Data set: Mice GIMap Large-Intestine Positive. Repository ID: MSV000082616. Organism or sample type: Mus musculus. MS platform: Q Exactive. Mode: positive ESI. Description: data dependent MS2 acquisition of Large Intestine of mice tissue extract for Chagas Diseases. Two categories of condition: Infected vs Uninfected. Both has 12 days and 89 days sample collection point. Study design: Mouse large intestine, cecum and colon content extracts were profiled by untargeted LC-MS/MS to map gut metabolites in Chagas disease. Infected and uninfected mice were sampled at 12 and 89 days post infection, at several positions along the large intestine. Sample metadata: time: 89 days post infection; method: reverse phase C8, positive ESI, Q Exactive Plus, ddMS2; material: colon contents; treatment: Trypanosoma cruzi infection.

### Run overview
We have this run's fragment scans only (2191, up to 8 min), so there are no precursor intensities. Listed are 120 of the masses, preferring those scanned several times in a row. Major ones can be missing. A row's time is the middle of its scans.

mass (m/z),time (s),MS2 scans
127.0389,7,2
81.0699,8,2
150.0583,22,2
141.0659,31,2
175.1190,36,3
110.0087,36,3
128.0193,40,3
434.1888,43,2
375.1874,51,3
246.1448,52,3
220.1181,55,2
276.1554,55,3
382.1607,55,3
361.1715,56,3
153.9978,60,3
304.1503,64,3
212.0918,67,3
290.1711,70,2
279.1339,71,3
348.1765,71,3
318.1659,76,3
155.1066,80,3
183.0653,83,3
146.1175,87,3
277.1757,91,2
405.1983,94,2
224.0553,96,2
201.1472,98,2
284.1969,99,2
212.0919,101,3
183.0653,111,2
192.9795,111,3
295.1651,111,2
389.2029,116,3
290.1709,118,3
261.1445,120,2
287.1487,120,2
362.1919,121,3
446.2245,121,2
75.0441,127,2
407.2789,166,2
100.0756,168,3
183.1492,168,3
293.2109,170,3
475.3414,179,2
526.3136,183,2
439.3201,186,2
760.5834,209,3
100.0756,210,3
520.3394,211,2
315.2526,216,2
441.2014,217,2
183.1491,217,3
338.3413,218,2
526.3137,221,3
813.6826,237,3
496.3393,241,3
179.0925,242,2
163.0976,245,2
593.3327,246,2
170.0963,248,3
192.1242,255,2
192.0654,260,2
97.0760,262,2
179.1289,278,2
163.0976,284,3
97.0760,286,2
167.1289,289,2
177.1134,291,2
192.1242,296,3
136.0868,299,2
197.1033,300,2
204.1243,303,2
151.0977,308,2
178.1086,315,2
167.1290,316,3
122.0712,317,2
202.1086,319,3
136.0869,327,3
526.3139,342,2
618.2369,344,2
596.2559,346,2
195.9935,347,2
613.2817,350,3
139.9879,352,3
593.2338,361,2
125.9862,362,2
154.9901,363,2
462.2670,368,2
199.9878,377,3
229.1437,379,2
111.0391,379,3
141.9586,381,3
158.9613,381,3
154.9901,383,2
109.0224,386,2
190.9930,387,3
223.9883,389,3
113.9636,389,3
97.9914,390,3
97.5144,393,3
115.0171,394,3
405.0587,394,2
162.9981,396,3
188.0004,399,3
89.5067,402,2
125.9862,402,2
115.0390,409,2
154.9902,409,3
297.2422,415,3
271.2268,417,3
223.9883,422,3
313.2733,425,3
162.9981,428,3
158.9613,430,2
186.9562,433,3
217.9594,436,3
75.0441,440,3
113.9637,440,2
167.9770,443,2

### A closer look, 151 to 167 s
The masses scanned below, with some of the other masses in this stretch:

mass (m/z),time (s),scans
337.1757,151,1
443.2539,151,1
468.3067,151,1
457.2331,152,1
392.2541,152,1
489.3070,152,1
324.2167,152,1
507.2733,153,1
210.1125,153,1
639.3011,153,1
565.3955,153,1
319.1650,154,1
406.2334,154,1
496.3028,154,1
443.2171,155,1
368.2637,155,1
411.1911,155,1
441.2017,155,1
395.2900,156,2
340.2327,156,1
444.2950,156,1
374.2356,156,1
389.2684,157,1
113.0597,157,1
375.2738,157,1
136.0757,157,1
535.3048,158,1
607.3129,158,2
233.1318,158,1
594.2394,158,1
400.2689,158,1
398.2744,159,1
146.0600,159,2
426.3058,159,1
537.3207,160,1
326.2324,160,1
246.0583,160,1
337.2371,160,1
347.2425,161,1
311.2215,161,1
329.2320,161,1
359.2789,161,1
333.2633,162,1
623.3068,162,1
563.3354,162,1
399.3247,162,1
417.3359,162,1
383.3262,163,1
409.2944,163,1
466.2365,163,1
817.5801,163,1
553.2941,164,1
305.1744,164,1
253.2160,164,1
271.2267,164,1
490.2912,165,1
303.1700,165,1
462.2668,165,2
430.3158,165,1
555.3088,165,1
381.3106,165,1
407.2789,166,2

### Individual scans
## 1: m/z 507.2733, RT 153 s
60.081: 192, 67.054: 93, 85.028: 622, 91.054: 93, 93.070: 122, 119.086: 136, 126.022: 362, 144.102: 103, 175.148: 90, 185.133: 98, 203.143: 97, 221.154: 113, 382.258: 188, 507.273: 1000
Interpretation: Ion C23H43N2O8S+, likely [M+H]+ of C23H42N2O8S; structure open.
Ranked candidates for C23H42N2O8S [M+H]+:
  C[N+](C)(C)CC(CC(=O)[O-])OC(=O)CCCCCCCC=CCCCC(=O)NCCS(=O)(=O)O (in silico): 0.11
  not listed: 0.89
Assigned peaks:
  507.273 = C23H43N2O8S+ (precursor)
  382.258 = C21H36NO5+ (C2H7NO3S lost)
  221.154 = C14H21O2+
  203.143 = C14H19O+
  185.133 = C14H17+
  175.148 = C13H19+
  144.102 = C7H14NO2+
  126.022 = C2H8NO3S+
  119.086 = C9H11+
  93.070 = C7H9+
  91.054 = C7H7+
  85.028 = C4H5O2+
  67.054 = C5H7+
  60.081 = C3H10N+

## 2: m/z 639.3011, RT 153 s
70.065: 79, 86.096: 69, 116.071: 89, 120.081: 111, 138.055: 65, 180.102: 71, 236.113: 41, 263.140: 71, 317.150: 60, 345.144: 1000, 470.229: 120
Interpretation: By mass alone: 138.055 C7H8NO2+, 120.081 C8H10N+, 116.071 C5H10NO2+, 86.096 C5H12N+, 70.065 C4H8N+.

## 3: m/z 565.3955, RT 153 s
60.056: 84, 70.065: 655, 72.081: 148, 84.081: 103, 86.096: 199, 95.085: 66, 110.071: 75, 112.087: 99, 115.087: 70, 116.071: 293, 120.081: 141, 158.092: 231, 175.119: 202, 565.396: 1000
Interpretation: [M+H]+ of C30H52N4O6; probably Arg-CA, CC(CCC(=O)NC(CCCNC(=N)N)C(=O)O)C1CCC2C3C(O)CC4CC(O)CCC4(C)C3CC(O)C12C or a near isomer. Class: Steroids and steroid derivatives.
Ranked candidates for C30H52N4O6 [M+H]+:
  Arg-CA, CC(CCC(=O)NC(CCCNC(=N)N)C(=O)O)C1CCC2C3C(O)CC4CC(O)CCC4(C)C3CC(O)C12C: 0.11
  not listed: 0.89
Assigned peaks:
  565.396 = C30H53N4O6+ (precursor)
  175.119 = C6H15N4O2+
  158.092 = C6H12N3O2+
  120.081 = C8H10N+
  116.071 = C5H10NO2+
  115.087 = C5H11N2O+
  112.087 = C5H10N3+
  110.071 = C5H8N3+
  95.085 = C7H11+
  86.096 = C5H12N+
  84.081 = C5H10N+
  72.081 = C4H10N+
  70.065 = C4H8N+

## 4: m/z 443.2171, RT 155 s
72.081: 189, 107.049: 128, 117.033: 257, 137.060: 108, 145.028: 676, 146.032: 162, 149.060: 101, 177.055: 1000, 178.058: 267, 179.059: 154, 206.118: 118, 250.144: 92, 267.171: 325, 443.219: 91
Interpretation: Composition C24H31N2O6+; not identified further. Class: Cinnamic acids and derivatives.
Assigned peaks:
  443.219 = C24H31N2O6+ (precursor)
  267.171 = C14H23N2O3+ (C10H8O3 lost)
  250.144 = C14H20NO3+ (C10H11NO3 lost)
  206.118 = C12H16NO2+
  177.055 = C10H9O3+
  149.060 = C9H9O2+
  145.028 = C9H5O2+
  137.060 = C8H9O2+
  117.033 = C8H5O+
  107.049 = C7H7O+
  72.081 = C4H10N+

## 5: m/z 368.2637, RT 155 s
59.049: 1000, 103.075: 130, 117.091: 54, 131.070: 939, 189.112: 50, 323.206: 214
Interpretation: Formula candidates: C17H38NO7+, score 0.68. Under C17H38NO7+: peaks explained: 323.206 C15H31O7+, 189.112 C9H17O4+, 131.070 C6H11O3+, 117.091 C6H13O2+, 103.075 C5H11O2+, 59.049 C3H7O+. Precursor loses C2H7N to 323.206.

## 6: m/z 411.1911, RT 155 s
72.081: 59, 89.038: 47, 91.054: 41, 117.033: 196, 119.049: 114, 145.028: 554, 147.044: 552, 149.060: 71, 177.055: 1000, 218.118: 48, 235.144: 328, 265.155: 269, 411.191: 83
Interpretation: Likely COc1cc(C=CC(=O)NCCCCNC(=O)C=Cc2ccc(O)cc2)ccc1O (C23H26N2O5, [M+H]+).
Ranked candidates for C23H26N2O5 [M+H]+:
  COc1cc(C=CC(=O)NCCCCNC(=O)C=Cc2ccc(O)cc2)ccc1O: 0.73
  Coumaroyl feruloylputrescine, COc1cc(C=CC(=O)N(CCCCN)C(=O)C=Cc2ccc(O)cc2)ccc1O: 0.04
  not listed: 0.23
Assigned peaks:
  411.191 = C23H27N2O5+ (precursor)
  265.155 = C14H21N2O3+ (C9H6O2 lost)
  235.144 = C13H19N2O2+ from *NCCCCNC(=O)C=Cc1ccc(O)cc1
  218.118 = C13H16NO2+ from *CCCCNC(=O)C=Cc1ccc(O)cc1
  177.055 = C10H9O3+ feruloyl acylium
  149.060 = C9H9O2+
  147.044 = C9H7O2+ coumaroyl acylium
  145.028 = C9H5O2+
  119.049 = C8H7O+ from *C=Cc1ccc(O)cc1
  117.033 = C8H5O+
  91.054 = C7H7+ benzyl/tropylium
  89.038 = C7H5+
  72.081 = C4H10N+

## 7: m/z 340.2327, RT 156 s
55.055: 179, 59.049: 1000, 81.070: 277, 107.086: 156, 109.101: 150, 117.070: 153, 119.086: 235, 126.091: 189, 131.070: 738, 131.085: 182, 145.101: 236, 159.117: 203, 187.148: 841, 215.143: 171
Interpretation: Ion C15H34NO7+, likely [M+NH4]+ of C15H30O7; structure open.
Assigned peaks:
  159.117 = C12H15+
  145.101 = C11H13+
  131.085 = C10H11+
  131.070 = C6H11O3+
  119.086 = C9H11+
  117.070 = C9H9+
  109.101 = C8H13+
  107.086 = C8H11+
  81.070 = C6H9+
  59.049 = C3H7O+
  55.055 = C4H7+

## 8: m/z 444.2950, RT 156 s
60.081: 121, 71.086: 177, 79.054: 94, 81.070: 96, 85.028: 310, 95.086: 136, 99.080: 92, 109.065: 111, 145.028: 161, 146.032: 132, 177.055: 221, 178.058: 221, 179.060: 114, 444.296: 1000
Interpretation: Ion C23H42NO7+, likely [M+H]+ of C23H41NO7; structure open. This scan alone may not settle the call.
Assigned peaks:
  444.296 = C23H42NO7+ (precursor)
  177.055 = C10H9O3+
  145.028 = C9H5O2+
  109.065 = C7H9O+
  99.080 = C6H11O+
  95.086 = C7H11+
  85.028 = C4H5O2+
  81.070 = C6H9+
  79.054 = C6H7+
  71.086 = C5H11+
  60.081 = C3H10N+

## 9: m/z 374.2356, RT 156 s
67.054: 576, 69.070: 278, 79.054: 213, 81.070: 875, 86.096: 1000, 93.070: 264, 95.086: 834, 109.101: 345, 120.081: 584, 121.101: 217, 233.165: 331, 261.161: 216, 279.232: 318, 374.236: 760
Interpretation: Formula candidates: C19H36NO4S+, score 0.82; C22H33ClN3+, score 0.09. The first would be C19H35NO4S as [M+H]+. Under C19H36NO4S+: peaks explained: 279.232 C18H31O2+, 121.101 C9H13+, 120.081 C8H10N+, 109.101 C8H13+, 95.086 C7H11+, 93.070 C7H9+, 86.096 C5H12N+, 81.070 C6H9+, 79.054 C6H7+, 69.070 C5H9+, 67.054 C5H7+.

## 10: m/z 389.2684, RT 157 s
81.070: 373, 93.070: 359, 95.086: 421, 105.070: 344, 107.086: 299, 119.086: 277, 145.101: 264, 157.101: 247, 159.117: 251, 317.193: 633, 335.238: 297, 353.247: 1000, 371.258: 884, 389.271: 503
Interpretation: Precursor loses H2O to 371.258, 2 H2O to 353.247, 3 H2O to 335.238. By mass alone: 159.117 C12H15+, 157.101 C12H13+, 145.101 C11H13+, 119.086 C9H11+, 107.086 C8H11+, 105.070 C8H9+, 95.086 C7H11+, 93.070 C7H9+, 81.070 C6H9+.

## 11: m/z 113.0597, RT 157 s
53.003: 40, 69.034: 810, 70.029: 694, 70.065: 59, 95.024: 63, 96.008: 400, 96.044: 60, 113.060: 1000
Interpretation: Composition C6H9O2+; not identified further.

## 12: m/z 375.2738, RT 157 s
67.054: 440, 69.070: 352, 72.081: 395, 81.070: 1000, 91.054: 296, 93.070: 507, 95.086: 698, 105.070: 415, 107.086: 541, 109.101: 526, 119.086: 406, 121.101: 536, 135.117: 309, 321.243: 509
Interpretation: Precursor loses 3 H2O to 321.243. By mass alone: 135.117 C10H15+, 121.101 C9H13+, 119.086 C9H11+, 109.101 C8H13+, 107.086 C8H11+, 105.070 C8H9+, 95.086 C7H11+, 93.070 C7H9+, 91.054 C7H7+, 81.070 C6H9+, 72.081 C4H10N+, 69.070 C5H9+, 67.054 C5H7+. Possible markers: 91.054 (benzyl or tropylium).

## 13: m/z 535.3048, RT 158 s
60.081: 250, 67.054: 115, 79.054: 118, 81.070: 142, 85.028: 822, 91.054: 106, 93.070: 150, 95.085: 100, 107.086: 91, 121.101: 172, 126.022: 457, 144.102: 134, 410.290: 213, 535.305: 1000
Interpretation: Formula candidates: C25H47N2O8S+, score 0.29. By mass alone: 144.102 C7H14NO2+, 121.101 C9H13+, 107.086 C8H11+, 95.085 C7H11+, 93.070 C7H9+, 91.054 C7H7+, 85.028 C4H5O2+, 81.070 C6H9+, 79.054 C6H7+, 67.054 C5H7+, 60.081 C3H10N+. Possible markers: 85.028 (the acylcarnitine marker).

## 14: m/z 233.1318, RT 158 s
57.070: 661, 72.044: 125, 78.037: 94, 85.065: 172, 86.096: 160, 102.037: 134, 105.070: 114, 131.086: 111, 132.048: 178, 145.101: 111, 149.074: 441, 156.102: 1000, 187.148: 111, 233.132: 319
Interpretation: Ion C10H21N2O2S+, likely [M+H]+ of C10H20N2O2S; structure open.
Ranked candidates for C10H20N2O2S [M+H]+:
  CCC(C)C(=O)NCCC(=O)NCCS (in silico): 0.15
  not listed: 0.85
Assigned peaks:
  233.132 = C10H21N2O2S+ (precursor)
  156.102 = C8H14NO2+ (C2H7NS lost)
  149.074 = C5H13N2OS+ (C5H8O lost)
  132.048 = C5H10NOS+ (C5H11NO lost)
  131.086 = C10H11+
  105.070 = C8H9+
  102.037 = C4H8NS+ (C6H13NO2 lost)
  86.096 = C5H12N+ (C5H9NO2S lost)
  85.065 = C5H9O+ (C5H12N2OS lost)
  78.037 = C2H8NS+ (C8H13NO2 lost)
  72.044 = C3H6NO+ (C7H15NOS lost)
  57.070 = C4H9+ (C6H12N2O2S lost)

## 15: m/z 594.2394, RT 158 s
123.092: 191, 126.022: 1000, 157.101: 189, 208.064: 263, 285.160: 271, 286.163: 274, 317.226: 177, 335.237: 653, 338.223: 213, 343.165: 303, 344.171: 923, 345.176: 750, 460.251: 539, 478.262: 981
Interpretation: Ion C26H44NO10S2+, likely [M+H]+ of C26H43NO10S2; structure open.
Ranked candidates for C26H43NO10S2 [M+H]+:
  CC(CCC(=O)NCCS(=O)(=O)O)C1CCC2C3C(=O)CC4CC(OS(=O)(=O)O)CCC4(C)C3CC(O)C12C (in silico): 0.14
  not listed: 0.86
Assigned peaks:
  345.176 = C13H29O10+
  335.237 = C24H31O+
  317.226 = C24H29+
  286.163 = C18H24NS+
  208.064 = C7H14NO4S+
  157.101 = C12H13+
  126.022 = C2H8NO3S+

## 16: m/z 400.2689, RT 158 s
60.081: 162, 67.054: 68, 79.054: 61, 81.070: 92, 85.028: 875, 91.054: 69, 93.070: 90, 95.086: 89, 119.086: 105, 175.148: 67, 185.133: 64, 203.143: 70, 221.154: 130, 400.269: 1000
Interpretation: Level 3: CAR 14:2;O2 | C21H37NO6 | [M+H]+. The places of the oxygens and of any double bond are not determined.
Assigned peaks:
  400.269 = C21H38NO6+ (precursor)
  221.154 = C14H21O2+ (C7H17NO4 lost)
  203.143 = C14H19O+
  185.133 = C14H17+
  175.148 = C13H19+
  119.086 = C9H11+
  95.086 = C7H11+
  93.070 = C7H9+
  91.054 = C7H7+
  85.028 = C4H5O2+
  81.070 = C6H9+
  79.054 = C6H7+
  67.054 = C5H7+
  60.081 = C3H10N+

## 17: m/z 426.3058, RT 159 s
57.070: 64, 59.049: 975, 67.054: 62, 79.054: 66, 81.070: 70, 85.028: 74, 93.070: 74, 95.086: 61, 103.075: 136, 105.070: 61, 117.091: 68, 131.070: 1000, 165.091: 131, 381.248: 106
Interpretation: Formula candidates: C20H44NO8+, score 0.69. Under C20H44NO8+: assigned ions: 381.248 C18H37O8+, 165.091 C10H13O2+, 131.070 C6H11O3+, 117.091 C6H13O2+, 105.070 C8H9+, 103.075 C5H11O2+, 95.086 C7H11+, 93.070 C7H9+, 85.028 C4H5O2+, 81.070 C6H9+, 79.054 C6H7+, 67.054 C5H7+, 59.049 C3H7O+, 57.070 C4H9+. Precursor loses C2H7N to 381.248.

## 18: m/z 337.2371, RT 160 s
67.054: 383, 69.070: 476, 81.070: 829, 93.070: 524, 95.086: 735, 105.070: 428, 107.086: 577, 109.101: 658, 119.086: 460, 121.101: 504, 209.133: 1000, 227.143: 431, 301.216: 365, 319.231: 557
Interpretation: Ion C20H33O4+, likely [M+H]+ of C20H32O4; structure open.
Assigned peaks:
  301.216 = C20H29O2+ (2 H2O lost)
  121.101 = C9H13+
  119.086 = C9H11+
  109.101 = C8H13+
  107.086 = C8H11+
  105.070 = C8H9+
  95.086 = C7H11+
  93.070 = C7H9+
  81.070 = C6H9+
  69.070 = C5H9+
  67.054 = C5H7+

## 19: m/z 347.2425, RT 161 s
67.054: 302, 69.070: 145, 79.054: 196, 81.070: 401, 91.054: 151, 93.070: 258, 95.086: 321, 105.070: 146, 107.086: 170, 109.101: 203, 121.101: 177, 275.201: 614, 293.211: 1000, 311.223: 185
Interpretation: Ion C18H35O6+, likely [M+H]+ of C18H34O6; structure open. Class: Fatty Acyls.
Assigned peaks:
  311.223 = C18H31O4+ (2 H2O lost)
  293.211 = C18H29O3+ (3 H2O lost)
  275.201 = C18H27O2+
  121.101 = C9H13+
  109.101 = C8H13+
  107.086 = C8H11+
  105.070 = C8H9+
  95.086 = C7H11+
  93.070 = C7H9+
  91.054 = C7H7+
  81.070 = C6H9+
  79.054 = C6H7+
  69.070 = C5H9+
  67.054 = C5H7+

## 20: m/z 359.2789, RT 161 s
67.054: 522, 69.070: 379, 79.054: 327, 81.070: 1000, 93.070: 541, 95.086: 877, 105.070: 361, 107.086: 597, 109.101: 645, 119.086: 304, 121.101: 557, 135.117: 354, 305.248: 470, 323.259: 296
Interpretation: Precursor loses 3 H2O to 305.248. By mass alone: 135.117 C10H15+, 121.101 C9H13+, 119.086 C9H11+, 109.101 C8H13+, 107.086 C8H11+, 105.070 C8H9+, 95.086 C7H11+, 93.070 C7H9+, 81.070 C6H9+, 79.054 C6H7+, 69.070 C5H9+, 67.054 C5H7+.

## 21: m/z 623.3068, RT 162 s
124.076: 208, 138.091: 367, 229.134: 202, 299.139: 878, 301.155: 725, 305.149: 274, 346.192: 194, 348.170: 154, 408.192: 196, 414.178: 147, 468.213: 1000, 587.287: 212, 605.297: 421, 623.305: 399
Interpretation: Ion C33H43N4O8+, likely [M+H]+ of C33H42N4O8; structure open. Class: Tetrapyrroles and derivatives.
Assigned peaks:
  623.305 = C33H43N4O8+ (precursor)
  605.297 = C33H41N4O7+ (H2O lost)
  587.287 = C33H39N4O6+ (2 H2O lost)
  468.213 = C25H30N3O6+ (C8H13NO2 lost)
  414.178 = C22H26N2O6+•
  408.192 = C23H26N3O4+
  348.170 = C21H22N3O2+
  346.192 = C22H24N3O+
  305.149 = C16H21N2O4+
  301.155 = C17H21N2O3+
  299.139 = C17H19N2O3+
  229.134 = C14H17N2O+
  138.091 = C8H12NO+
  124.076 = C7H10NO+

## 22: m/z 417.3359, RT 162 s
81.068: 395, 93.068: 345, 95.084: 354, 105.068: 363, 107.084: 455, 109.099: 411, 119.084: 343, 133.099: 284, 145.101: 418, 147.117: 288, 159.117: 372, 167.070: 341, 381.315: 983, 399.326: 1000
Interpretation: Ion C27H45O3+, likely [M+H-2H2O]+ of C27H48O5; structure open. This scan alone may not settle the call.
Ranked candidates:
  Secalciferol, C=C1CCC(O)CC1=CC=C1CCCC2(C)C1CCC2C(C)CCC(O)C(C)(C)O as [M+H]+: 0.18
  CC(CCCC(C)(O)CO)C1CCC2C3C(O)C(O)C4CC(O)CCC4(C)C3CCC12C as [M+H-2H2O]+: 0.03
  not listed: 0.79
Assigned peaks:
  399.326 = C27H43O2+ (H2O lost)
  381.315 = C27H41O+ (2 H2O lost)
  167.070 = C9H11O3+
  159.117 = C12H15+
  147.117 = C11H15+
  145.101 = C11H13+

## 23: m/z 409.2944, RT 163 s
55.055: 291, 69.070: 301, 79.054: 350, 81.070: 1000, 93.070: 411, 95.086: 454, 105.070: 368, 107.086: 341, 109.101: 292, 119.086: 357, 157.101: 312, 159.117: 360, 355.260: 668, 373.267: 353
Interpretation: [M+H]+ of C24H40O5; probably cholic acid, CC(CCC(=O)O)C1CCC2C3C(O)CC4CC(O)CCC4(C)C3CC(O)C12C or a near isomer. Class: Steroids and steroid derivatives.
Assigned peaks:
  159.117 = C12H15+
  157.101 = C12H13+
  119.086 = C9H11+
  109.101 = C8H13+
  107.086 = C8H11+
  105.070 = C8H9+
  95.086 = C7H11+
  93.070 = C7H9+
  81.070 = C6H9+
  79.054 = C6H7+
  69.070 = C5H9+
  55.055 = C4H7+

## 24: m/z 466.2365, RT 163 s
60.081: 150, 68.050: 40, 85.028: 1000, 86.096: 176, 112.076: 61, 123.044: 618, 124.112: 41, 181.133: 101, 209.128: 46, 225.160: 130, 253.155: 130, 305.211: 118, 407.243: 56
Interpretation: Formula candidates: C23H36N3O5S+, score 0.58. The first would be C23H35N3O5S as [M+H]+. Under C23H36N3O5S+: peaks explained: 305.211 C19H29O3+, 253.155 C13H21N2O3+, 225.160 C12H21N2O2+, 209.128 C11H17N2O2+, 181.133 C10H17N2O+, 124.112 C8H14N+, 123.044 C7H7O2+, 112.076 C6H10NO+, 86.096 C5H12N+, 85.028 C4H5O2+, 68.050 C4H6N+, 60.081 C3H10N+.

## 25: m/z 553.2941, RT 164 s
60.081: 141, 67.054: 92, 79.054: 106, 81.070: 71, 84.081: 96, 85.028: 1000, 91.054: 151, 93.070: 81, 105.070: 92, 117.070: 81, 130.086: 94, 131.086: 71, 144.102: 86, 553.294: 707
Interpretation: Formula candidates: C28H45N2O7S+, score 0.62. Under C28H45N2O7S+: fragment formulas: 144.102 C7H14NO2+, 131.086 C10H11+, 130.086 C6H12NO2+, 117.070 C9H9+, 105.070 C8H9+, 93.070 C7H9+, 91.054 C7H7+, 85.028 C4H5O2+, 84.081 C5H10N+, 81.070 C6H9+, 79.054 C6H7+, 67.054 C5H7+, 60.081 C3H10N+.

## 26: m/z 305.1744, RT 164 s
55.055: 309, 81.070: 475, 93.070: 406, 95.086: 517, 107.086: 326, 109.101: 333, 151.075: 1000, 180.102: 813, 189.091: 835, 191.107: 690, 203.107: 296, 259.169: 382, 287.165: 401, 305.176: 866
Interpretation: Composition C18H25O4+; not identified further.
Assigned peaks:
  305.176 = C18H25O4+ (precursor)
  287.165 = C18H23O3+ (H2O lost)
  259.169 = C17H23O2+ (CH2O2 lost)
  203.107 = C13H15O2+ (C5H10O2 lost)
  191.107 = C12H15O2+ (C6H10O2 lost)
  189.091 = C12H13O2+ (C6H12O2 lost)
  151.075 = C9H11O2+ (C9H14O2 lost)
  109.101 = C8H13+ (C10H12O4 lost)
  107.086 = C8H11+ (C10H14O4 lost)
  95.086 = C7H11+
  93.070 = C7H9+
  81.070 = C6H9+
  55.055 = C4H7+

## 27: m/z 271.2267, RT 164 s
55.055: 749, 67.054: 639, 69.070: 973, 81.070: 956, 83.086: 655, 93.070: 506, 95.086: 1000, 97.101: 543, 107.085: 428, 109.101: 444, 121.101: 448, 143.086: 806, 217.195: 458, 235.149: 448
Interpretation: Composition C16H31O3+; not identified further. Class: Fatty Acyls.
Assigned peaks:
  217.195 = C16H25+ (3 H2O lost)
  121.101 = C9H13+
  109.101 = C8H13+ (C8H18O3 lost)
  107.085 = C8H11+
  97.101 = C7H13+ (C9H18O3 lost)
  95.086 = C7H11+ (C9H20O3 lost)
  93.070 = C7H9+
  83.086 = C6H11+ (C10H20O3 lost)
  81.070 = C6H9+ (C10H22O3 lost)
  69.070 = C5H9+
  67.054 = C5H7+
  55.055 = C4H7+

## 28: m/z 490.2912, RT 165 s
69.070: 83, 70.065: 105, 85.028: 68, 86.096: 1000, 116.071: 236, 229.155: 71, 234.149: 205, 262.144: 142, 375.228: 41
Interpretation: Ion C26H40N3O6+, likely [M+H]+ of C26H39N3O6; structure open. Class: Carboxylic acids and derivatives.
Assigned peaks:
  375.228 = C21H31N2O4+ (C5H9NO2 lost)
  262.144 = C15H20NO3+
  234.149 = C14H20NO2+
  229.155 = C11H21N2O3+
  116.071 = C5H10NO2+
  86.096 = C5H12N+
  85.028 = C4H5O2+
  70.065 = C4H8N+
  69.070 = C5H9+

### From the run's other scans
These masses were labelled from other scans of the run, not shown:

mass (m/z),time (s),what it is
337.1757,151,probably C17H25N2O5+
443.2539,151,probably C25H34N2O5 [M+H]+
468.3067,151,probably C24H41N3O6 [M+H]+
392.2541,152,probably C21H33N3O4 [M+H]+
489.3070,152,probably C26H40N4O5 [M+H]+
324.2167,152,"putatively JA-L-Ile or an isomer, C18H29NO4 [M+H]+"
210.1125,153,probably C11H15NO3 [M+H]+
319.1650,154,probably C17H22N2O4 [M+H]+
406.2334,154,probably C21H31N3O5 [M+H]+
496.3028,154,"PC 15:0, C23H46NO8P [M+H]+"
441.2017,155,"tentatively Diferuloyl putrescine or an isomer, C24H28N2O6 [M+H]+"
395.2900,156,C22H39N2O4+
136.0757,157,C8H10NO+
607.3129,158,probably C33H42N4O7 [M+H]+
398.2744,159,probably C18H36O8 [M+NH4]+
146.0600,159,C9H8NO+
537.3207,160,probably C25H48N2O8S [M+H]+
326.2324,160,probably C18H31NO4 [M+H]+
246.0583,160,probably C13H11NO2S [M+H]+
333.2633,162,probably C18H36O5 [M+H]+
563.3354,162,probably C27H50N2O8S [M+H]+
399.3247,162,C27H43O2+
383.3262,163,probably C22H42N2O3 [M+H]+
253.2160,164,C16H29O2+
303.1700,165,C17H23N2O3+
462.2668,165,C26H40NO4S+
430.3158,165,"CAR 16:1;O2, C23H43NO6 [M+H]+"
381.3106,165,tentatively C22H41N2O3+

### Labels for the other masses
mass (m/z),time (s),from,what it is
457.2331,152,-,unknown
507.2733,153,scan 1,probably C23H42N2O8S [M+H]+
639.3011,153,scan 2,unknown
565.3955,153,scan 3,"likely Arg-CA or an isomer, C30H52N4O6 [M+H]+"
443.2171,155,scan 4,C24H31N2O6+
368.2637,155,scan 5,unknown
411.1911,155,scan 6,"likely COc1cc(C=CC(=O)NCCCCNC(=O)C=Cc2ccc(O)cc2)ccc1O, C23H26N2O5 [M+H]+"
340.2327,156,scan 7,probably C15H30O7 [M+NH4]+
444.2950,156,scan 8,probably C23H41NO7 [M+H]+
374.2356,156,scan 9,unknown
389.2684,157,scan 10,unknown
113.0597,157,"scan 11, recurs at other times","probably C6H9O2+ (perhaps background, or a peak's tail)"
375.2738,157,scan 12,unknown
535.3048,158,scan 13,unknown
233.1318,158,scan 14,probably C10H20N2O2S [M+H]+
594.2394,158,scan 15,probably C26H43NO10S2 [M+H]+
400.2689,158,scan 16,"CAR 14:2;O2, C21H37NO6 [M+H]+"
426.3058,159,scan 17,unknown
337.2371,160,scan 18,probably C20H32O4 [M+H]+
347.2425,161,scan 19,probably C18H34O6 [M+H]+
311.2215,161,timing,probably [M+H-2H2O]+ of the molecule that gives 347.2425 (C18H34O6)
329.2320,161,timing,probably [M+H-H2O]+ of the molecule that gives 347.2425 (C18H34O6)
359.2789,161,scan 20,unknown
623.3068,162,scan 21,probably C33H42N4O8 [M+H]+
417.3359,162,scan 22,probably C27H48O5 [M+H-2H2O]+
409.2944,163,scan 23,"likely cholic acid or an isomer, C24H40O5 [M+H]+"
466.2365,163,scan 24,unknown
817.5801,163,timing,probably [2M+H]+ of the molecule that gives 409.2944 (likely cholic acid or an isomer)
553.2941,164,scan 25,unknown
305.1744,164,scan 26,C18H25O4+
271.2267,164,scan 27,C16H31O3+
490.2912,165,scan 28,probably C26H39N3O6 [M+H]+
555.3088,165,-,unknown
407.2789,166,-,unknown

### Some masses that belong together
- At 161 s, 3 masses probably come from one molecule, C18H34O6: 347.2425 [M+H]+, 329.2320 [M+H-H2O]+ and 311.2215 [M+H-2H2O]+.
- At 163 s, 2 masses probably come from one molecule, likely cholic acid or an isomer (C24H40O5): 409.2944 [M+H]+ and 817.5801 [2M+H]+.